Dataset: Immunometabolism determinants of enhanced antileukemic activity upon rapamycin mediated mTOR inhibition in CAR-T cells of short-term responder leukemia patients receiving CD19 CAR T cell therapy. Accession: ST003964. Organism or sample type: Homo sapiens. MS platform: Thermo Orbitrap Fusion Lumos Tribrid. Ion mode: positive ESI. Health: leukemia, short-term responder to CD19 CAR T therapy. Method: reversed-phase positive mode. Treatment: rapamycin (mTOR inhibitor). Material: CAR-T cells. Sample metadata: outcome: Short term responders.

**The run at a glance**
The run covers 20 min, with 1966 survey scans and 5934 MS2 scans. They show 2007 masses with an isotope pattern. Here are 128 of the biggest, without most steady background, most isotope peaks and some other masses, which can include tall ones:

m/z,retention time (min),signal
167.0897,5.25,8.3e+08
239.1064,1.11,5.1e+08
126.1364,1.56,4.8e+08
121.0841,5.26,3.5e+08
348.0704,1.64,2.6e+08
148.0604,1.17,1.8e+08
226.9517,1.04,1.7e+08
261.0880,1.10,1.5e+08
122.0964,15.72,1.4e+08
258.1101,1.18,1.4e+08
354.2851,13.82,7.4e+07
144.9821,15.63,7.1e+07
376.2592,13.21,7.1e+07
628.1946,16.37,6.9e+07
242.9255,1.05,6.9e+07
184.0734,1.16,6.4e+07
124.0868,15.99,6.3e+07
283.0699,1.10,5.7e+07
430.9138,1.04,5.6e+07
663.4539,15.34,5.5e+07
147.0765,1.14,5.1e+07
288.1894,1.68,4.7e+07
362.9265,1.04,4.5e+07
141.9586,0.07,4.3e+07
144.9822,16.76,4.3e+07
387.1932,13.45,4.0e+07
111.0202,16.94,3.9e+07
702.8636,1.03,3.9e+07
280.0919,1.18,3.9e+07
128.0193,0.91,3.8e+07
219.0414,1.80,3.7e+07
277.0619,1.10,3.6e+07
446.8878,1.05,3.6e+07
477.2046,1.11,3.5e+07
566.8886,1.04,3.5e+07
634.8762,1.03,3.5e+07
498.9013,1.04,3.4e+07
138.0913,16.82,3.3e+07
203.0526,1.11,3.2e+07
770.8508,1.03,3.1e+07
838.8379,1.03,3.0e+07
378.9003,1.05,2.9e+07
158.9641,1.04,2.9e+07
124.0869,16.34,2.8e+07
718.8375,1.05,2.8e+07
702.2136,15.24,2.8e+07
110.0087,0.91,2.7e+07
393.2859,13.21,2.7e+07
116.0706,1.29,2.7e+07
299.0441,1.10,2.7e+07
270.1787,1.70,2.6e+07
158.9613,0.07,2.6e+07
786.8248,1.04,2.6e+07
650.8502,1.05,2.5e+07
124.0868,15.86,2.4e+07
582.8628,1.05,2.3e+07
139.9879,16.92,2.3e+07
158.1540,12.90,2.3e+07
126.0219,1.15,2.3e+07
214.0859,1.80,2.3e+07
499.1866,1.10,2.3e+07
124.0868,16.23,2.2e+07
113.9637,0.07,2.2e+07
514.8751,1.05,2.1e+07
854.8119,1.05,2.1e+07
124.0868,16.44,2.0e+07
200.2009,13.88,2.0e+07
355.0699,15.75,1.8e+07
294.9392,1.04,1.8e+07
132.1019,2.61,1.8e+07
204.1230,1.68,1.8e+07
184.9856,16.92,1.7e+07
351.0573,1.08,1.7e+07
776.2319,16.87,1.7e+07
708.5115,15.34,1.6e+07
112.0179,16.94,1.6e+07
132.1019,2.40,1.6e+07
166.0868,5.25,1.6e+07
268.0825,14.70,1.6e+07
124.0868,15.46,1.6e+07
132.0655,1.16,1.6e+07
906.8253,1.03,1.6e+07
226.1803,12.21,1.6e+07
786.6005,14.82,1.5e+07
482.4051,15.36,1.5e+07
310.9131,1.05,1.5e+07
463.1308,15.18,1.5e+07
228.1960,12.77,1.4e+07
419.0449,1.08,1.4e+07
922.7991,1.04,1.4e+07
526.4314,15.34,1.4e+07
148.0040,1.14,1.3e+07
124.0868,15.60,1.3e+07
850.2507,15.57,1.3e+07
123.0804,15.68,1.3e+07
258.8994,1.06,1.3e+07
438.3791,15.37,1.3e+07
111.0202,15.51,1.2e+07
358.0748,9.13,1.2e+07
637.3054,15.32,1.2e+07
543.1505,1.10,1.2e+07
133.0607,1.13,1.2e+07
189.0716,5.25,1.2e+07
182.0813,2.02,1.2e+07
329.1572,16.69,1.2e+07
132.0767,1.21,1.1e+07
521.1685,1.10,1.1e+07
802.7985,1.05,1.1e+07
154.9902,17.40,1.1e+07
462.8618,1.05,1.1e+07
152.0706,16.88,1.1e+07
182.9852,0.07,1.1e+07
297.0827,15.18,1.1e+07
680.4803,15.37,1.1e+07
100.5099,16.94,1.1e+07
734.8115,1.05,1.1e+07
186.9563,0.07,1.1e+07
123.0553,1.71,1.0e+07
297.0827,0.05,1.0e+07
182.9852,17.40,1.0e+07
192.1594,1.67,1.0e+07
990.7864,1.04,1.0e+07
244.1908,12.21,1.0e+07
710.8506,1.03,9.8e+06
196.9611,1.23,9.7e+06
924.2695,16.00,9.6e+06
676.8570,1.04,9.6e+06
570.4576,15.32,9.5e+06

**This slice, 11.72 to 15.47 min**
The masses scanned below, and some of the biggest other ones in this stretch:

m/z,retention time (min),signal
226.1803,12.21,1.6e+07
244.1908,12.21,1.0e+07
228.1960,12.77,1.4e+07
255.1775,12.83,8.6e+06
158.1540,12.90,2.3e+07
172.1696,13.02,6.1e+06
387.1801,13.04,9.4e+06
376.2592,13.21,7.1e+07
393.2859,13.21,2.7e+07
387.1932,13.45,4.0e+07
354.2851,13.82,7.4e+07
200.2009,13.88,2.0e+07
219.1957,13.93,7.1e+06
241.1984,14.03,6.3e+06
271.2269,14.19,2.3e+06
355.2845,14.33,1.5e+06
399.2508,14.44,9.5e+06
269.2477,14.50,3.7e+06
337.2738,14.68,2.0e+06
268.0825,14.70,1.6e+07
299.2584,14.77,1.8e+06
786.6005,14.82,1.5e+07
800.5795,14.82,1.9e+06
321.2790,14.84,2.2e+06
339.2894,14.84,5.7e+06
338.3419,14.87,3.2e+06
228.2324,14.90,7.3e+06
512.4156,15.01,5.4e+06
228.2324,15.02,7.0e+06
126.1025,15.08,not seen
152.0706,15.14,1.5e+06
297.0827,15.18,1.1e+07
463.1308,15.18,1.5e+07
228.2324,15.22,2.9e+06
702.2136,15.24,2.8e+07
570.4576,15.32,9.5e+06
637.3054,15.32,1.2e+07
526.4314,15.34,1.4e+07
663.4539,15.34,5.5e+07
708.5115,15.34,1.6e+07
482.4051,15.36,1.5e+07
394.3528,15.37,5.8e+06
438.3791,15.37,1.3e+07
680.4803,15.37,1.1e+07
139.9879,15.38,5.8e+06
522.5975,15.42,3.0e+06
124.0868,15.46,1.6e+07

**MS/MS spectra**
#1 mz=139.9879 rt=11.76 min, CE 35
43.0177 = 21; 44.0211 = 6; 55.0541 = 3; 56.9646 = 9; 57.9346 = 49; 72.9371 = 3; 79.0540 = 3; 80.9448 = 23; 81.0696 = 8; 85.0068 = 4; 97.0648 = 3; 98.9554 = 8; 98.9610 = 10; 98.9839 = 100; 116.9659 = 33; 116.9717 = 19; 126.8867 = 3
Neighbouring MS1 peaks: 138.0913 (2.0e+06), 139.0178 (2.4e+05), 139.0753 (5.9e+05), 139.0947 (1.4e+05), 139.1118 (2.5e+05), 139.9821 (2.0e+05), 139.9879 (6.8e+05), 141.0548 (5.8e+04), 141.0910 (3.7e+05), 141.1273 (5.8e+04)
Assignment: Not annotated.

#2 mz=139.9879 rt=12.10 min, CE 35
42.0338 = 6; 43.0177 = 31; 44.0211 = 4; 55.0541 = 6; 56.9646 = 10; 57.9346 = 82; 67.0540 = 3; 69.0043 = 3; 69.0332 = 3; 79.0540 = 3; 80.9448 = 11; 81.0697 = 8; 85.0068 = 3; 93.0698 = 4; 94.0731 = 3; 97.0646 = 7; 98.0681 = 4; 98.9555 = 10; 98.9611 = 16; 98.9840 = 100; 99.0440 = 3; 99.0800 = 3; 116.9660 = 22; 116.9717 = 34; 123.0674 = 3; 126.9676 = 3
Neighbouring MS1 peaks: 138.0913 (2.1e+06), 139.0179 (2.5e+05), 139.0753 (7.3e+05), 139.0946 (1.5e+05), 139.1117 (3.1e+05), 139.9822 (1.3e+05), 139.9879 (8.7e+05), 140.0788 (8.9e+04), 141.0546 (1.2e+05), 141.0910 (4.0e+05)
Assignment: Reads as inorganic or metal-containing ion. This scan alone may not settle the call.

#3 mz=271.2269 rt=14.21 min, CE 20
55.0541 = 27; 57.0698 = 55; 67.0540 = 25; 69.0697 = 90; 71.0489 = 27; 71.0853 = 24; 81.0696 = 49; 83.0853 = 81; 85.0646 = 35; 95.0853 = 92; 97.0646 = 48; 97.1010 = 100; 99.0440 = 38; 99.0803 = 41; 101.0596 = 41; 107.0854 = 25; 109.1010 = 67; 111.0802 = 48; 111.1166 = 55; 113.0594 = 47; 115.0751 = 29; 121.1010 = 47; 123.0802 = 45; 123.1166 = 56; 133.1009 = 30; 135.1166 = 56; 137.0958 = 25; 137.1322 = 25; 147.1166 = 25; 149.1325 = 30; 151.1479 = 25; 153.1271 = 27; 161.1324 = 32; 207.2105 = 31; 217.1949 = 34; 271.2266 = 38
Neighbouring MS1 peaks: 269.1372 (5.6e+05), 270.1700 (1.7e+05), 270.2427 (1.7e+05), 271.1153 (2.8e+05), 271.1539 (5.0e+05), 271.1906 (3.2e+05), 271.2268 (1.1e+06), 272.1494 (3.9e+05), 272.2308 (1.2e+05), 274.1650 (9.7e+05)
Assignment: The ion is C16H31O3+.
Peak formulas, by exact mass: 55.0541: C4H7+; 57.0698: C4H9+; 67.0540: C5H7+; 69.0697: C5H9+; 71.0489: C4H7O+; 71.0853: C5H11+; 81.0696: C6H9+ loss of C10H22O3; 83.0853: C6H11+ loss of C10H20O3; 85.0646: C5H9O+ loss of C11H22O2; 95.0853: C7H11+ loss of C9H20O3; 97.0646: C6H9O+ loss of C10H22O2; 97.1010: C7H13+ loss of C9H18O3; 99.0440: C5H7O2+ loss of C11H24O; 99.0803: C6H11O+ loss of C10H20O2; 101.0596: C5H9O2+ loss of C11H22O; 107.0854: C8H11+; 109.1010: C8H13+ loss of C8H18O3; 111.0802: C7H11O+ loss of C9H20O2; 111.1166: C8H15+ loss of C8H16O3; 113.0594: C6H9O2+ loss of C10H22O; 115.0751: C6H11O2+ loss of C10H20O; 121.1010: C9H13+; 123.0802: C8H11O+; 123.1166: C9H15+ loss of C7H16O3; 133.1009: C10H13+; 135.1166: C10H15+; 137.0958: C9H13O+; 137.1322: C10H17+ loss of C6H14O3; 147.1166: C11H15+; 149.1325: C11H17+; 151.1479: C11H19+ loss of C5H12O3; 153.1271: C10H17O+ loss of C6H14O2; 207.2105: C15H27+ loss of CH2O2 + H2O; 217.1949: C16H25+ loss of 3 H2O; 271.2266: precursor

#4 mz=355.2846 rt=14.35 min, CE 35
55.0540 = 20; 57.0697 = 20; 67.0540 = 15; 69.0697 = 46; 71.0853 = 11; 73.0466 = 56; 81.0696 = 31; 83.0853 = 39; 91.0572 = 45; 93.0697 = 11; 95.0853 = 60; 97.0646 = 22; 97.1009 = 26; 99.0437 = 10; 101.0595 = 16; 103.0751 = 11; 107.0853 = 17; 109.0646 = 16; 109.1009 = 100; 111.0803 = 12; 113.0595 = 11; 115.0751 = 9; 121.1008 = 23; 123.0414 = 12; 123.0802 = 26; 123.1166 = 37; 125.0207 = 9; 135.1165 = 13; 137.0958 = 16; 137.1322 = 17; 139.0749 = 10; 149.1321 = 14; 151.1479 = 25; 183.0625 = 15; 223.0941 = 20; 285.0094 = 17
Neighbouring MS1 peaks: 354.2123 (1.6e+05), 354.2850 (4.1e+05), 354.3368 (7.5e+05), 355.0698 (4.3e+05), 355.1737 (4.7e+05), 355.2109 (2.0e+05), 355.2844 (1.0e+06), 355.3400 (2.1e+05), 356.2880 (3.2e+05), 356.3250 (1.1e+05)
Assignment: Likely formula C21H38O4 ([M+H]+, ion C21H39O4+).
Structure candidates for C21H38O4 [M+H]+, most likely first: Plakortide F, CCC=CC(CC)CCCC1(CC)CC(CC)C(CC(=O)OC)OO1: 0.06; CCC=CC(CC)CC(C)CC1(CC)CC(CC)C(CC(=O)O)OO1: 0.05; CCC=CC(CC)CC(C)CC1(CC)CC(C)C(CC(=O)OC)OO1: 0.05; CC=CC(CC)CC(C)CC1(CC)CC(CC)C(CC(=O)OC)OO1: 0.04; CCCCC(C)CC(CC)CC1(C)C=C(CC)C(CC(=O)OC)OO1: 0.03; something else: 0.77
Peak formulas, by exact mass: 55.0540: C4H7+; 57.0697: C4H9+; 67.0540: C5H7+; 69.0697: C5H9+; 71.0853: C5H11+; 81.0696: C6H9+; 83.0853: C6H11+; 93.0697: C7H9+; 95.0853: C7H11+; 97.0646: C6H9O+; 97.1009: C7H13+; 99.0437: C5H7O2+; 101.0595: C5H9O2+; 103.0751: C5H11O2+; 107.0853: C8H11+; 109.0646: C7H9O+; 109.1009: C8H13+; 111.0803: C7H11O+; 113.0595: C6H9O2+; 115.0751: C6H11O2+; 121.1008: C9H13+; 123.0802: C8H11O+; 123.1166: C9H15+; 135.1165: C10H15+; 137.0958: C9H13O+; 137.1322: C10H17+; 139.0749: C8H11O2+; 149.1321: C11H17+; 151.1479: C11H19+

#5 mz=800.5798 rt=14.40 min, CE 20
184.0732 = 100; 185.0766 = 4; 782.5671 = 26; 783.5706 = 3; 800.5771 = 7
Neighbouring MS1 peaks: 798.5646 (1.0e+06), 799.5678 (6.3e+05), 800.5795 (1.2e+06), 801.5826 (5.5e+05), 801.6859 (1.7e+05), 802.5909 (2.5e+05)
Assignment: Tentatively the lipid PC 36:3;O (C44H82NO9P, [M+H]+). This spectrum alone may not be enough to confirm it.
Peak formulas, by exact mass: 184.0732: C5H15NO4P+; 782.5671: C44H81NO8P+ loss of H2O; 800.5771: precursor

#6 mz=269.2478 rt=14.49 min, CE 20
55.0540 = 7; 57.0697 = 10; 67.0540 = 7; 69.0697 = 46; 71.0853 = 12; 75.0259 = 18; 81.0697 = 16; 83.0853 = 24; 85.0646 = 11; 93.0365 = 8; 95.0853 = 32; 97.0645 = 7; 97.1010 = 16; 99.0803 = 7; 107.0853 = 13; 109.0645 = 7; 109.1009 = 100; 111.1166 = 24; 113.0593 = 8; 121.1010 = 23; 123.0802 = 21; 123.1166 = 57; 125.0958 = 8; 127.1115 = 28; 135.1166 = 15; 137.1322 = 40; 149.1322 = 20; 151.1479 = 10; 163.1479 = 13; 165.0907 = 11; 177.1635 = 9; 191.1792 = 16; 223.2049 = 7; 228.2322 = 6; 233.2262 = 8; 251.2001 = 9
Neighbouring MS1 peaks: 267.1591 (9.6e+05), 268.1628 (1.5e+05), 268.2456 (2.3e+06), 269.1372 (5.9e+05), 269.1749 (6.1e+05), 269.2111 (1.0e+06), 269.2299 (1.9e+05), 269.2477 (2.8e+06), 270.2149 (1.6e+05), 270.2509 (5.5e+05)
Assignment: Likely formula C17H32O2 ([M+H]+, ion C17H33O2+).
Structure candidates for C17H32O2 [M+H]+, most likely first: CC(O)CC1C(C)(O)CCC2C(C)(C)CCCC21C: 0.16; something else: 0.84
Peak formulas, by exact mass: 55.0540: C4H7+; 57.0697: C4H9+; 67.0540: C5H7+; 69.0697: C5H9+; 71.0853: C5H11+ loss of C12H22O2; 81.0697: C6H9+ loss of C11H24O2; 83.0853: C6H11+ loss of C11H22O2; 85.0646: C5H9O+ loss of C12H24O; 95.0853: C7H11+ loss of C10H22O2; 97.0645: C6H9O+ loss of C11H24O; 97.1010: C7H13+ loss of C10H20O2; 99.0803: C6H11O+ loss of C11H22O; 107.0853: C8H11+; 109.0645: C7H9O+; 109.1009: C8H13+ loss of C9H20O2; 111.1166: C8H15+ loss of C9H18O2; 113.0593: C6H9O2+ loss of C11H24; 121.1010: C9H13+; 123.0802: C8H11O+; 123.1166: C9H15+ loss of C8H18O2; 125.0958: C8H13O+ loss of C9H20O; 127.1115: C8H15O+ loss of C9H18O; 135.1166: C10H15+; 137.1322: C10H17+ loss of C7H16O2; 151.1479: C11H19+ loss of C6H14O2; 191.1792: C14H23+; 223.2049: C15H27O+ loss of C2H6O; 233.2262: C17H29+ loss of 2 H2O

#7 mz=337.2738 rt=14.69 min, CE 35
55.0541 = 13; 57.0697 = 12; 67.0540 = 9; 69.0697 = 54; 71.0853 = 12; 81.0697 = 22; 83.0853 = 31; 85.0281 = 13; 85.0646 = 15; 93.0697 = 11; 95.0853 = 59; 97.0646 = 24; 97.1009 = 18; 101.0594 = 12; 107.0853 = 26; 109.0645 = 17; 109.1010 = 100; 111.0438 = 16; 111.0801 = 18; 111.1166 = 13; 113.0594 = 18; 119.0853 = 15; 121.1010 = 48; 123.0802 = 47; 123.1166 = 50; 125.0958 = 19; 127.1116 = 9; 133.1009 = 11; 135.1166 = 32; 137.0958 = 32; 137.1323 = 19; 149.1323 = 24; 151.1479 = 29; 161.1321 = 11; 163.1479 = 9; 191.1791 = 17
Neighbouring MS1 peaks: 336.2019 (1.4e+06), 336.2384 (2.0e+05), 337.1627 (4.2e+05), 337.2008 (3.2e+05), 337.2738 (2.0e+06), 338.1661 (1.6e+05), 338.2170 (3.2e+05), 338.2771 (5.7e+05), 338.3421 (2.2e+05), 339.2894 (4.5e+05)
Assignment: The ion is C21H37O3+.
Peak formulas, by exact mass: 55.0541: C4H7+; 57.0697: C4H9+; 67.0540: C5H7+; 69.0697: C5H9+; 71.0853: C5H11+; 81.0697: C6H9+; 83.0853: C6H11+; 85.0281: C4H5O2+; 85.0646: C5H9O+; 93.0697: C7H9+; 95.0853: C7H11+; 97.0646: C6H9O+; 97.1009: C7H13+; 101.0594: C5H9O2+; 107.0853: C8H11+; 109.0645: C7H9O+; 109.1010: C8H13+; 111.0438: C6H7O2+; 111.0801: C7H11O+; 111.1166: C8H15+; 113.0594: C6H9O2+; 119.0853: C9H11+; 121.1010: C9H13+; 123.0802: C8H11O+; 123.1166: C9H15+; 125.0958: C8H13O+; 127.1116: C8H15O+; 133.1009: C10H13+; 135.1166: C10H15+; 137.0958: C9H13O+; 137.1323: C10H17+; 149.1323: C11H17+ loss of C10H20O3; 151.1479: C11H19+ loss of C10H18O3; 161.1321: C12H17+ loss of C9H20O3; 163.1479: C12H19+ loss of C9H18O3; 191.1791: C14H23+ loss of C7H14O3

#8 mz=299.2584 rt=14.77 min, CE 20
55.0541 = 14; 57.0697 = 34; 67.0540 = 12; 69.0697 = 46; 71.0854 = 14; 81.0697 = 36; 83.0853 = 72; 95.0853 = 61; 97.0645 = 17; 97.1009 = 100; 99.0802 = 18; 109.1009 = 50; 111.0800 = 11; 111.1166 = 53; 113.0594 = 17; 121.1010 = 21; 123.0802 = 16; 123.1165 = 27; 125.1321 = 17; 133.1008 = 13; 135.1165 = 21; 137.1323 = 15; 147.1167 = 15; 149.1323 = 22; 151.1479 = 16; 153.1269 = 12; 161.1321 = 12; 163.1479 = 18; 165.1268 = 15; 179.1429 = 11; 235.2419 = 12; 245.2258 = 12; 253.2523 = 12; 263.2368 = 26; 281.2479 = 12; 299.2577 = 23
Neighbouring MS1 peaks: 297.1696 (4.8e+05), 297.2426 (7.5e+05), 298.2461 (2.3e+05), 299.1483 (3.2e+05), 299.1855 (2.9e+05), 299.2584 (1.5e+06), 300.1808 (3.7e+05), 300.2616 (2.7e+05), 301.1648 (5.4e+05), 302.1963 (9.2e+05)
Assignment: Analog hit: FA 18:2 | [M+H]+ | delta +18.0106 | +H2O. (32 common, 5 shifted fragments) Ion formula C18H35O3+. Reads as water added: a hydrated form, or a less dehydrated ion of the same compound. The scaffold is a hypothesis.
Peak formulas, by exact mass: 57.0697: C4H9+; 67.0540: C5H7+; 69.0697: C5H9+; 71.0854: C5H11+; 81.0697: C6H9+; 83.0853: C6H11+; 95.0853: C7H11+; 97.0645: C6H9O+; 97.1009: C7H13+; 99.0802: C6H11O+; 109.1009: C8H13+ loss of C10H22O3; 111.0800: C7H11O+ loss of C11H24O2; 111.1166: C8H15+ loss of C10H20O3; 121.1010: C9H13+; 123.0802: C8H11O+; 123.1165: C9H15+ loss of C9H20O3; 125.1321: C9H17+ loss of C9H18O3; 133.1008: C10H13+; 135.1165: C10H15+; 137.1323: C10H17+ loss of C8H18O3; 147.1167: C11H15+; 149.1323: C11H17+; 151.1479: C11H19+ loss of C7H16O3; 153.1269: C10H17O+ loss of C8H18O2; 161.1321: C12H17+; 163.1479: C12H19+; 245.2258: C18H29+ loss of 3 H2O; 263.2368: C18H31O+ loss of 2 H2O; 281.2479: C18H33O2+ loss of H2O; 299.2577: precursor

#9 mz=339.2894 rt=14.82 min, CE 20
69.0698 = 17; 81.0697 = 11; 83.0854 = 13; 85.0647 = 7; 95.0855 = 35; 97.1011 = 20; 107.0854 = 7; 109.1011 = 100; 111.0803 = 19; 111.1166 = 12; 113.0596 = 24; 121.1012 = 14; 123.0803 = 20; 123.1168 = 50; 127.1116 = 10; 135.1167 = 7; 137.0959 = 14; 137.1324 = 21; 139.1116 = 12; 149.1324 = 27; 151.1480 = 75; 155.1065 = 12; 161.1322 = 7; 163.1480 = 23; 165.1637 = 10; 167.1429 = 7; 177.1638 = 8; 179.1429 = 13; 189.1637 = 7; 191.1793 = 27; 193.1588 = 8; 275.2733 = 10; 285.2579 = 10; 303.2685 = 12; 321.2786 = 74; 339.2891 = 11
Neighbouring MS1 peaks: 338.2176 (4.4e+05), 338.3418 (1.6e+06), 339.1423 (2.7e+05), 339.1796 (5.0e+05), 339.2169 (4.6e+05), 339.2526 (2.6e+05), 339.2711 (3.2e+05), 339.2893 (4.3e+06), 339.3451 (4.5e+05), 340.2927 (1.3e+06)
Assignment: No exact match. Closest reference: 8-hydroxy-8-(3-octyloxiran-2-yl)octanoic acid, CCCCCCCCC1OC1C(O)CCCCCCC(=O)O ([M+H-H2O]+ 297.2424), shifted by +42.0470 (+C3H6). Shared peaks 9, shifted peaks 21. Ion formula C21H39O3+. The link is tentative.
Peak formulas, by exact mass: 69.0698: C5H9+; 81.0697: C6H9+; 83.0854: C6H11+; 85.0647: C5H9O+; 95.0855: C7H11+; 97.1011: C7H13+; 107.0854: C8H11+; 109.1011: C8H13+; 111.0803: C7H11O+; 111.1166: C8H15+; 121.1012: C9H13+; 123.0803: C8H11O+; 123.1168: C9H15+; 127.1116: C8H15O+; 135.1167: C10H15+; 137.1324: C10H17+; 139.1116: C9H15O+; 149.1324: C11H17+ loss of C10H22O3; 151.1480: C11H19+ loss of C10H20O3; 161.1322: C12H17+; 163.1480: C12H19+ loss of C9H20O3; 165.1637: C12H21+ loss of C9H18O3; 167.1429: C11H19O+ loss of C10H20O2; 177.1638: C13H21+ loss of C8H18O3; 179.1429: C12H19O+ loss of C9H20O2; 191.1793: C14H23+ loss of C7H16O3; 275.2733: C20H35+ loss of CH2O2 + H2O; 285.2579: C21H33+ loss of 3 H2O; 303.2685: C21H35O+ loss of 2 H2O; 321.2786: C21H37O2+ loss of H2O; 339.2891: precursor

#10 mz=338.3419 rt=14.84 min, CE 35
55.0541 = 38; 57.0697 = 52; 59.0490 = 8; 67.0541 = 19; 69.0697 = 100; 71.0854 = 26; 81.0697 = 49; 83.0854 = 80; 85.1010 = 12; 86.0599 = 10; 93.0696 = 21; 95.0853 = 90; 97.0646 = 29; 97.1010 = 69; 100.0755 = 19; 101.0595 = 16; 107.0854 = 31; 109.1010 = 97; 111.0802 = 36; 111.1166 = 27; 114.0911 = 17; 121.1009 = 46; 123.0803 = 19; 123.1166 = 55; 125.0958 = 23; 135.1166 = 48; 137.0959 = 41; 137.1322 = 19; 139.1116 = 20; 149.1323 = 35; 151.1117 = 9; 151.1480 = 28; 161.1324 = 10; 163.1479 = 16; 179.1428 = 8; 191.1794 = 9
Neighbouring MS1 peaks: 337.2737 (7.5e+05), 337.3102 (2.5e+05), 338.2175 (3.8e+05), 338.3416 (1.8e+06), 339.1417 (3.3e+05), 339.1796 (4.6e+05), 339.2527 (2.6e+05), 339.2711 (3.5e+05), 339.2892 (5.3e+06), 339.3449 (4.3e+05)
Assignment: Likely formula C22H43NO ([M+H]+, ion C22H44NO+).
Peak formulas, by exact mass: 55.0541: C4H7+; 57.0697: C4H9+; 59.0490: C3H7O+; 67.0541: C5H7+; 69.0697: C5H9+; 71.0854: C5H11+; 81.0697: C6H9+; 83.0854: C6H11+; 85.1010: C6H13+; 86.0599: C4H8NO+; 93.0696: C7H9+; 95.0853: C7H11+; 97.0646: C6H9O+; 97.1010: C7H13+; 100.0755: C5H10NO+; 107.0854: C8H11+; 109.1010: C8H13+; 111.0802: C7H11O+; 111.1166: C8H15+; 114.0911: C6H12NO+; 121.1009: C9H13+; 123.0803: C8H11O+; 123.1166: C9H15+; 125.0958: C8H13O+; 135.1166: C10H15+; 137.0959: C9H13O+; 137.1322: C10H17+; 139.1116: C9H15O+ loss of C13H29N; 149.1323: C11H17+; 151.1117: C10H15O+; 151.1480: C11H19+ loss of C11H25NO; 161.1324: C12H17+; 163.1479: C12H19+; 179.1428: C12H19O+

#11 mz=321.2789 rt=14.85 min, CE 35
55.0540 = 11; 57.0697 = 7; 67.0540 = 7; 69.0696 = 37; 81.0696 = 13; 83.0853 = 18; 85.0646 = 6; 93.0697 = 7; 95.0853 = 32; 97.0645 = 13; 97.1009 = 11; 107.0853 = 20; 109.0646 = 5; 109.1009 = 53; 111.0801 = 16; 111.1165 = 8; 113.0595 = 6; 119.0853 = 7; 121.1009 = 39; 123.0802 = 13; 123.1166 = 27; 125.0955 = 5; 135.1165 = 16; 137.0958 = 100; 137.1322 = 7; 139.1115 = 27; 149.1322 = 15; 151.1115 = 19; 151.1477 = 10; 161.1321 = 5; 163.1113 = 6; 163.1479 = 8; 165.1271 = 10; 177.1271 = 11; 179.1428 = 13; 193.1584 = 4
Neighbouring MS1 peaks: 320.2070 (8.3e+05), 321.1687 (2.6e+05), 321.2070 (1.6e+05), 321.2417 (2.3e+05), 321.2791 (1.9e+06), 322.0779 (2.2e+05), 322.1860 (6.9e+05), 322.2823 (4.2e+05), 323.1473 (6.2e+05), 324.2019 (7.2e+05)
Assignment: The ion is C21H37O2+.
Peak formulas, by exact mass: 55.0540: C4H7+; 57.0697: C4H9+; 67.0540: C5H7+; 69.0696: C5H9+; 81.0696: C6H9+; 83.0853: C6H11+; 85.0646: C5H9O+; 93.0697: C7H9+; 95.0853: C7H11+; 97.0645: C6H9O+; 97.1009: C7H13+; 107.0853: C8H11+; 109.0646: C7H9O+; 109.1009: C8H13+; 111.0801: C7H11O+; 111.1165: C8H15+; 113.0595: C6H9O2+; 119.0853: C9H11+; 121.1009: C9H13+; 123.0802: C8H11O+ loss of C13H26O; 123.1166: C9H15+ loss of C12H22O2; 125.0955: C8H13O+ loss of C13H24O; 135.1165: C10H15+ loss of C11H22O2; 137.0958: C9H13O+ loss of C12H24O; 137.1322: C10H17+ loss of C11H20O2; 139.1115: C9H15O+ loss of C12H22O; 149.1322: C11H17+ loss of C10H20O2; 151.1115: C10H15O+ loss of C11H22O; 151.1477: C11H19+ loss of C10H18O2; 161.1321: C12H17+ loss of C9H20O2; 163.1113: C11H15O+ loss of C10H22O; 163.1479: C12H19+ loss of C9H18O2; 165.1271: C11H17O+ loss of C10H20O; 177.1271: C12H17O+ loss of C9H20O; 179.1428: C12H19O+ loss of C9H18O; 193.1584: C13H21O+ loss of C8H16O

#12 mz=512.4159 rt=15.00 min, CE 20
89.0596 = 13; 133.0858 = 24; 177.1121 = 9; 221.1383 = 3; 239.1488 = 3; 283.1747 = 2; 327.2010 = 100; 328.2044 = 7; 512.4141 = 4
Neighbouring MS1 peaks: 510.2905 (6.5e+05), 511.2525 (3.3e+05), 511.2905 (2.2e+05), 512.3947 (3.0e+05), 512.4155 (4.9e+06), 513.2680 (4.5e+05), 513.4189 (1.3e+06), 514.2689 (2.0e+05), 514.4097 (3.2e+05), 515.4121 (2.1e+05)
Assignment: Likely formula C26H54O8 ([M+NH4]+, ion C26H58NO8+).
Structure candidates for C26H54O8 [M+NH4]+, most likely first: Dodecylheptaglycol, CCCCCCCCCCCCOCCOCCOCCOCCOCCOCCOCCO: 0.18; CCCCCCCCCCC(C)OCCOCCOCCOCCOCCOCCOCCO (in silico): 0.07; CCCCCCCC(CCCC)OCCOCCOCCOCCOCCOCCOCCO: 0.06; something else: 0.69
Peak formulas, by exact mass: 89.0596: C4H9O2+; 133.0858: C6H13O3+; 177.1121: C8H17O4+; 327.2010: C14H31O8+ loss of C12H27N; 512.4141: precursor

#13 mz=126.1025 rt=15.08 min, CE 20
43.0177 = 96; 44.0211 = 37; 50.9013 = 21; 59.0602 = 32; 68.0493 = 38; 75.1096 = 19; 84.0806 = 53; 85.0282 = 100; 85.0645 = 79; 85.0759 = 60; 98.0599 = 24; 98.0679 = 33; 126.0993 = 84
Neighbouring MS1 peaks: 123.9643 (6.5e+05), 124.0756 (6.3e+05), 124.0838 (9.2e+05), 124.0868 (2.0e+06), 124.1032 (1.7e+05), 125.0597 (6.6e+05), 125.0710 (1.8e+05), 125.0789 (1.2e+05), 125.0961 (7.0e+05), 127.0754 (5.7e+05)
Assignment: Fragments with one fitting formula: 85.0759 C4H9N2+, 85.0645 C5H9O+, 84.0806 C5H10N+, 68.0493 C4H6N+, 59.0602 C2H7N2+. Commonly read as 84.0806 (lysine or pipecolate immonium), though other structures fit.

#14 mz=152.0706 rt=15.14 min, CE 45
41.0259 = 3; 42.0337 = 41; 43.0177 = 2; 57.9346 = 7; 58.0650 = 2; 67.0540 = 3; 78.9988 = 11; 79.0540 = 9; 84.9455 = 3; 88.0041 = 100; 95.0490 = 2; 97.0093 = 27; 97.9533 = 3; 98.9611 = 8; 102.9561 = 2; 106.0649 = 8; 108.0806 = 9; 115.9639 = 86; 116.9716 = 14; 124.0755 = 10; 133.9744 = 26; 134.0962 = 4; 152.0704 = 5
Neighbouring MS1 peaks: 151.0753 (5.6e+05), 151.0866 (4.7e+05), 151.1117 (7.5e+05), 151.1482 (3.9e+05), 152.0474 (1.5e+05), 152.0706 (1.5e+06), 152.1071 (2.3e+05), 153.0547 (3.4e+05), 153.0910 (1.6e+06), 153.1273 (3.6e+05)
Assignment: Ion formula probably C8H10NO2+. Much of the strong signal is not assigned to this ion.

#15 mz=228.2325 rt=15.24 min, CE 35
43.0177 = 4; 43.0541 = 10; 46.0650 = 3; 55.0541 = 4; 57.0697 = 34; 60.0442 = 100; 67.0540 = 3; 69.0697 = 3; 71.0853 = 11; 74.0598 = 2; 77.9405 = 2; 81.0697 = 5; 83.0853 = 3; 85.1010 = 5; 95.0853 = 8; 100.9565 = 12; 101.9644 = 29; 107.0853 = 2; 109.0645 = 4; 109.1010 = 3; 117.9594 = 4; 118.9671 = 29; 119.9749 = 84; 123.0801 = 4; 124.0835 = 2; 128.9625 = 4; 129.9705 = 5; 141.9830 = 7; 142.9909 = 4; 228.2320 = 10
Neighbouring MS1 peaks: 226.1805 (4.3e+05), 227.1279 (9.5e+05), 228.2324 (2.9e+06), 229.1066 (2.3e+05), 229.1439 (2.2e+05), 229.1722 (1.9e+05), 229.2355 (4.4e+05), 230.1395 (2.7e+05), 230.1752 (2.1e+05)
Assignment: Likely formula C14H29NO ([M+H]+, ion C14H30NO+).

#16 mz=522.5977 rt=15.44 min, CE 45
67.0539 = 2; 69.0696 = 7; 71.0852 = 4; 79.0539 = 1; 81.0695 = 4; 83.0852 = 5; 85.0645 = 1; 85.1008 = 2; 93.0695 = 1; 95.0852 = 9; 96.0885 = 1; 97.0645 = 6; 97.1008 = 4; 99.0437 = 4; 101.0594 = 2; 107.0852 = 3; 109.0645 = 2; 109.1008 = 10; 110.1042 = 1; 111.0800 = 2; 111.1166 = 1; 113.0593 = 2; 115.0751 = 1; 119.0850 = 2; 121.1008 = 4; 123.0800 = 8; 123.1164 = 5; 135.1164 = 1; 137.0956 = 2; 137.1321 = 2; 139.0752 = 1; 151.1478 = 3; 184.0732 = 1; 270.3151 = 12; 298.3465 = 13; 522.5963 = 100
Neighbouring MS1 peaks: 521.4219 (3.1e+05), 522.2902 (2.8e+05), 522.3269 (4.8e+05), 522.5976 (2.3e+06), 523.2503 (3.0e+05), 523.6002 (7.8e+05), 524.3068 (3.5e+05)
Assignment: Ion formula probably C36H76N+.

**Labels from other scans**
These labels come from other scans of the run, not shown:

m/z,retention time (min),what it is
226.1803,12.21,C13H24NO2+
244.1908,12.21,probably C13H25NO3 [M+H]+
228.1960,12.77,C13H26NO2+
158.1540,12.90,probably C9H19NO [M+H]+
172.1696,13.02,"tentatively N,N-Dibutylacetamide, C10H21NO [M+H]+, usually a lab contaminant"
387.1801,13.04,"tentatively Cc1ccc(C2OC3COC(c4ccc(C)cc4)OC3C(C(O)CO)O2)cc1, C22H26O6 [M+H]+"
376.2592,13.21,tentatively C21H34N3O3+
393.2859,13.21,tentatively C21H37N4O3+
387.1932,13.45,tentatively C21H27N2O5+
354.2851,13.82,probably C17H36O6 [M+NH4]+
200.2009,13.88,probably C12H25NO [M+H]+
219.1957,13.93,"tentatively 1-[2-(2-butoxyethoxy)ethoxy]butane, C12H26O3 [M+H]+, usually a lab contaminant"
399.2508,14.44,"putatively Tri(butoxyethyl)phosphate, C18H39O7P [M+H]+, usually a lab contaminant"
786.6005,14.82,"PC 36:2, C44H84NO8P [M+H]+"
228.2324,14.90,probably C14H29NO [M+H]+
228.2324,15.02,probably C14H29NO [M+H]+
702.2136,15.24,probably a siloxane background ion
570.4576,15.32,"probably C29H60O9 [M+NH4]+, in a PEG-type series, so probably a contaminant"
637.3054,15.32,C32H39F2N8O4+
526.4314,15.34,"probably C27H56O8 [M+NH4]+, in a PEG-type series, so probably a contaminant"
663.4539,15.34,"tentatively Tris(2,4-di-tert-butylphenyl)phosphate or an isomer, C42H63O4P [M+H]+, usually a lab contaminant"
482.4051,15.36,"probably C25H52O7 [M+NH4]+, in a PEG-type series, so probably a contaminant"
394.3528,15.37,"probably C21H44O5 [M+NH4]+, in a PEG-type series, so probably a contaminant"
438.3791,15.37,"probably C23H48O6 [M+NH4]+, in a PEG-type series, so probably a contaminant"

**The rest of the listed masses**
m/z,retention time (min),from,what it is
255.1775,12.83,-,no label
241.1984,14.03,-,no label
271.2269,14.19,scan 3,C16H31O3+
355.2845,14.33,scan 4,probably C21H38O4 [M+H]+
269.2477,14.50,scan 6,probably C17H32O2 [M+H]+
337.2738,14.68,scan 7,C21H37O3+
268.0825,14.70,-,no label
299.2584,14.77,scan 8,C18H35O3+
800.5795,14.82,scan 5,"tentatively PC 36:3;O, C44H82NO9P [M+H]+"
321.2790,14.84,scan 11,C21H37O2+
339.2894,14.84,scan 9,C21H39O3+
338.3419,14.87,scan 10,probably C22H43NO [M+H]+
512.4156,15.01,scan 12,"probably C26H54O8 [M+NH4]+, in a PEG-type series, so probably a contaminant"
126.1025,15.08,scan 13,no label
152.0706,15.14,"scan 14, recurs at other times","tentatively C8H10NO2+ (the spectrum may be mixed) (perhaps background, or a peak's tail)"
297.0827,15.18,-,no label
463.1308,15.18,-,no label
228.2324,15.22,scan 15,probably C14H29NO [M+H]+
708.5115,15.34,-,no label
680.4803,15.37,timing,"probably [M+NH4]+ of the molecule that gives 663.4539 (tentatively Tris(2,4-di-tert-butylphenyl)phosphate or an isomer), usually a lab contaminant"
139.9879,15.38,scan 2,probably an inorganic or metal-containing ion
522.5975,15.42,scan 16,tentatively C36H76N+
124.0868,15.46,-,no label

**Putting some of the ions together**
- At 15.34 min, 2 masses probably come from one molecule, tentatively Tris(2,4-di-tert-butylphenyl)phosphate or an isomer (C42H63O4P), usually a lab contaminant: 663.4539 [M+H]+ and 680.4803 [M+NH4]+.